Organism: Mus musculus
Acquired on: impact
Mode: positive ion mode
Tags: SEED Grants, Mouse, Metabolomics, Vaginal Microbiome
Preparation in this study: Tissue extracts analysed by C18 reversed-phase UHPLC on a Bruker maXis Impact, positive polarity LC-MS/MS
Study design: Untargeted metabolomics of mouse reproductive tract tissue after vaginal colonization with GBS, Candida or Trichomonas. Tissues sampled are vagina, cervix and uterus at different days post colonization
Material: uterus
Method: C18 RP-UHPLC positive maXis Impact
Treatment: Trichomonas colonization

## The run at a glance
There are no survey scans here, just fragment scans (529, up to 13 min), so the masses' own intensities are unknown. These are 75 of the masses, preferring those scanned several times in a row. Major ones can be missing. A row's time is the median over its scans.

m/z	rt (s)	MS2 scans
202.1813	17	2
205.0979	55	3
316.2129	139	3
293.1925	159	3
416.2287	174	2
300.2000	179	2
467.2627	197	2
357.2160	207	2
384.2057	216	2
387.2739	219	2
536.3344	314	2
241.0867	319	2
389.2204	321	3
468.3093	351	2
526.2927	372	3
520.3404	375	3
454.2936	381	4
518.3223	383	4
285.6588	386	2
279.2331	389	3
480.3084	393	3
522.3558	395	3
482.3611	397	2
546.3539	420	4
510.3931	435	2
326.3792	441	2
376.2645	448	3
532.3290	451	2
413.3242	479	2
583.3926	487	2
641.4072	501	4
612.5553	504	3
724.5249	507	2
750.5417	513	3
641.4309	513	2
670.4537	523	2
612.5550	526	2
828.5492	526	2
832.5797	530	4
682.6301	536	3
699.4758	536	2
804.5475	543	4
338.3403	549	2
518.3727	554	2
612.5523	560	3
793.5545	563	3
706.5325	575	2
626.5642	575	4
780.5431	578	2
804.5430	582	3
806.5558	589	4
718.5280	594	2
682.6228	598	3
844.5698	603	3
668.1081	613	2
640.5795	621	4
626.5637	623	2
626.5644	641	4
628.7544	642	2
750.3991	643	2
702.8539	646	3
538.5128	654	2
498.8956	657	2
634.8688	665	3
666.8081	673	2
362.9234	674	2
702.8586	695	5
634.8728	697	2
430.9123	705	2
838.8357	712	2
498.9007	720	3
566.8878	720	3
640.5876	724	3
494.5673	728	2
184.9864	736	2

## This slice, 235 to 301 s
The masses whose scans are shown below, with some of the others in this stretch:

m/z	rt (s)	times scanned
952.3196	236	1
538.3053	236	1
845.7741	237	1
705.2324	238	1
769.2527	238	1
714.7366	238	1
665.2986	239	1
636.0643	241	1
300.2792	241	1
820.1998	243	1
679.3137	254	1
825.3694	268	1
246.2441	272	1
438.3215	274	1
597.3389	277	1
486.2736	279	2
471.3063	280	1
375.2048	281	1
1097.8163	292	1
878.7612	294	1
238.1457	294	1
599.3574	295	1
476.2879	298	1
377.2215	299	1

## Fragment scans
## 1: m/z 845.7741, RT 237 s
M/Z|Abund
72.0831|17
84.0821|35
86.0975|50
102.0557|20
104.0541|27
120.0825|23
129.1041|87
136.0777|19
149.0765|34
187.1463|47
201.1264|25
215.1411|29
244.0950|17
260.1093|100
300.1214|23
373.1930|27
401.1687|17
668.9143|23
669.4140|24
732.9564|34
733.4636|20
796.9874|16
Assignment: By mass alone: 136.0777 C8H10NO+, 129.1041 C6H13N2O+, 120.0825 C8H10N+, 102.0557 C4H8NO2+, 86.0975 C5H12N+, 84.0821 C5H10N+. Possible markers: 136.0777 (tyrosine immonium), 120.0825 (phenylalanine immonium), 86.0975 (leucine or isoleucine immonium).

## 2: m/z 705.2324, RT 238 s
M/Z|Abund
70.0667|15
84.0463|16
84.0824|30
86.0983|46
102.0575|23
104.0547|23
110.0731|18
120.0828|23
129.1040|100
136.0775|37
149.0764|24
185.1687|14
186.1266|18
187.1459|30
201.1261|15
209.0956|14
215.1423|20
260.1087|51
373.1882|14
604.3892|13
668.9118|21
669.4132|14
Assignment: By mass alone: 136.0775 C8H10NO+, 129.1040 C6H13N2O+, 120.0828 C8H10N+, 84.0824 C5H10N+, 70.0667 C4H8N+. Possible markers: 136.0775 (tyrosine immonium), 120.0828 (phenylalanine immonium), 84.0824 (lysine or pipecolate immonium).

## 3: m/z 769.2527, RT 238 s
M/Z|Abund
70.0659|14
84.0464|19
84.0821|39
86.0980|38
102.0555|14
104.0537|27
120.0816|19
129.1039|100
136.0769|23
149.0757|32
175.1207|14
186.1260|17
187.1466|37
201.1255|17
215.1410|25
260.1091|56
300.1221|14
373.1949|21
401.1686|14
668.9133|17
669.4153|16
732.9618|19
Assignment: By mass alone: 129.1039 C6H13N2O+, 120.0816 C8H10N+, 102.0555 C4H8NO2+, 86.0980 C5H12N+, 84.0821 C5H10N+, 70.0659 C4H8N+. Possible markers: 120.0816 (phenylalanine immonium), 86.0980 (leucine or isoleucine immonium), 84.0821 (lysine or pipecolate immonium).

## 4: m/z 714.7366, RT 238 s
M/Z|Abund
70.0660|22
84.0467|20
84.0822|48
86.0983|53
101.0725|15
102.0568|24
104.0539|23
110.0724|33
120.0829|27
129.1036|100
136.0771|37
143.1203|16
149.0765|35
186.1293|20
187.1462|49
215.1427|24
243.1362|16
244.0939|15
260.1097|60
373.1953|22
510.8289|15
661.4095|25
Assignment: By mass alone: 102.0568 C4H8NO2+, 101.0725 C4H9N2O+, 84.0822 C5H10N+, 70.0660 C4H8N+. Possible markers: 84.0822 (lysine or pipecolate immonium), 70.0660 (proline immonium).

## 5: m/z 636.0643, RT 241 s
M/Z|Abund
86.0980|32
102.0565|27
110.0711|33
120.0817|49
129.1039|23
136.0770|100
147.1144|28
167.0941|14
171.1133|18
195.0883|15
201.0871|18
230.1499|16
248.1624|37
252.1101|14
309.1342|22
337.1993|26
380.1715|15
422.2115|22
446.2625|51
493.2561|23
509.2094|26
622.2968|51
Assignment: By mass alone: 129.1039 C6H13N2O+, 120.0817 C8H10N+, 102.0565 C4H8NO2+, 86.0980 C5H12N+. Possible markers: 120.0817 (phenylalanine immonium), 86.0980 (leucine or isoleucine immonium).

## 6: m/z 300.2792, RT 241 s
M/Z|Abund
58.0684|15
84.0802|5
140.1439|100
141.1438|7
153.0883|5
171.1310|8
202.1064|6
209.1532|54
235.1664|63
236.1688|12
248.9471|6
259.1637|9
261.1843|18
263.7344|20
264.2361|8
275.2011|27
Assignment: By mass alone: 84.0802 C5H10N+.

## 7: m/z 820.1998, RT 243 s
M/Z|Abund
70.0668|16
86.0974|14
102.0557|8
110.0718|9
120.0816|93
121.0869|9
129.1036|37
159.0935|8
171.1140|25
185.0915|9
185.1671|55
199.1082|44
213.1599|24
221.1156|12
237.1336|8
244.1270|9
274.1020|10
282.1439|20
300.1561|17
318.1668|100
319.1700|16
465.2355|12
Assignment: By mass alone: 129.1036 C6H13N2O+, 120.0816 C8H10N+, 102.0557 C4H8NO2+, 86.0974 C5H12N+, 70.0668 C4H8N+. Possible markers: 120.0816 (phenylalanine immonium), 70.0668 (proline immonium).

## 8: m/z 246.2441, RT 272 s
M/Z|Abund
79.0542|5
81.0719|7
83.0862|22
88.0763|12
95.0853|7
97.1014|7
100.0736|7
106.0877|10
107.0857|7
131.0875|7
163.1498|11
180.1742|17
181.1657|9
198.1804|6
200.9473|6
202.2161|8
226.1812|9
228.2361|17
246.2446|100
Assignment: Composition C14H32NO2+; not identified further. This scan alone may not settle the call.

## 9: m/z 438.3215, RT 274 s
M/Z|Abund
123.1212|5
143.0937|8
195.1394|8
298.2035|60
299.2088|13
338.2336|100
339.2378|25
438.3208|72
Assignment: Tentative formulas, best first: C25H44NO5+ 0.64. If C25H44NO5+: fragments: 338.2336 C19H32NO4+, 298.2035 C16H28NO4+, 195.1394 C12H19O2+.

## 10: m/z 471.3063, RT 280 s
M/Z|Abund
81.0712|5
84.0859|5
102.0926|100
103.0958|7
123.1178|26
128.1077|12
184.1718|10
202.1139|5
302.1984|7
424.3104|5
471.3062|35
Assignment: Ion C24H43N2O7+, likely [M+H]+ of C24H42N2O7; structure open.
Peaks:
- 81.0712 = C6H9+
- 102.0926 = C5H12NO+
- 123.1178 = C9H15+
- 128.1077 = C7H14NO+
- 184.1718 = C11H22NO+
- 302.1984 = C15H28NO5+
- 471.3062 = precursor

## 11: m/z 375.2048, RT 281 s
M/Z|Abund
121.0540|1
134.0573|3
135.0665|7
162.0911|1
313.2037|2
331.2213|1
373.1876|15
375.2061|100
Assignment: Tentative composition C24H27N2O2+. This scan alone may not settle the call.

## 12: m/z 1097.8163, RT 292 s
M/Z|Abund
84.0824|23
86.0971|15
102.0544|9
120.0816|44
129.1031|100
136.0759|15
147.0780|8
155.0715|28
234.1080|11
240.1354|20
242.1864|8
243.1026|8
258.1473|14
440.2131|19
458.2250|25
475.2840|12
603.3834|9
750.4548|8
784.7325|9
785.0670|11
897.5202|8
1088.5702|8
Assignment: By mass alone: 120.0816 C8H10N+, 102.0544 C4H8NO2+, 86.0971 C5H12N+, 84.0824 C5H10N+. Possible markers: 120.0816 (phenylalanine immonium), 84.0824 (lysine or pipecolate immonium).

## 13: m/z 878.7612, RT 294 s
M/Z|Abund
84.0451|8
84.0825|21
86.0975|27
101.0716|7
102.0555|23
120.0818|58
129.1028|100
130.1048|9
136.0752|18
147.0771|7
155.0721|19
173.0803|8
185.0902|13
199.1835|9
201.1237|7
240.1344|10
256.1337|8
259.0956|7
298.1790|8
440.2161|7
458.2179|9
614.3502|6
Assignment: By mass alone: 120.0818 C8H10N+, 102.0555 C4H8NO2+, 101.0716 C4H9N2O+, 86.0975 C5H12N+, 84.0825 C5H10N+, 84.0451 C4H6NO+. Possible markers: 120.0818 (phenylalanine immonium), 86.0975 (leucine or isoleucine immonium), 84.0825 (lysine or pipecolate immonium).

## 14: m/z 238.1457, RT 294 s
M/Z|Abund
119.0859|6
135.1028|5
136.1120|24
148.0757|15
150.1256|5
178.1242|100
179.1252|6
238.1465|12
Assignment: Ion C13H20NO3+, likely [M+H]+ of C13H19NO3; structure open.
Peaks:
- 119.0859 = C9H11+
- 135.1028 = C6H15O3+
- 136.1120 = C9H14N+
- 148.0757 = C9H10NO+ loss of C4H10O2
- 178.1242 = C11H16NO+ loss of C2H4O2
- 238.1465 = precursor

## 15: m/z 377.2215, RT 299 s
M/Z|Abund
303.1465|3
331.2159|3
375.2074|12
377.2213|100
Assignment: Tentative composition C24H29N2O2+. This scan alone may not settle the call.

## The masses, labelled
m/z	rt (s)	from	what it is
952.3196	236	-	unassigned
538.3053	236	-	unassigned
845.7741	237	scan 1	unassigned
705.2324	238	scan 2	unassigned
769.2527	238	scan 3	unassigned
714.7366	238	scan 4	unassigned
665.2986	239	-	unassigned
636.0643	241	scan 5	unassigned
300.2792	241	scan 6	unassigned
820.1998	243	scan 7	unassigned
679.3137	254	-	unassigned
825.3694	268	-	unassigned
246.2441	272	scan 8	probably C14H32NO2+
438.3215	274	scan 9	unassigned
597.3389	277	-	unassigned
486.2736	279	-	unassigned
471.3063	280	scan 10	probably C24H42N2O7 [M+H]+
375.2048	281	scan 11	tentatively C24H27N2O2+
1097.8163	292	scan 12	unassigned
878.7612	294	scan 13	unassigned
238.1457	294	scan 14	probably C13H19NO3 [M+H]+
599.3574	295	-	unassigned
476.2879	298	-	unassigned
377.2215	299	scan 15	tentatively C24H29N2O2+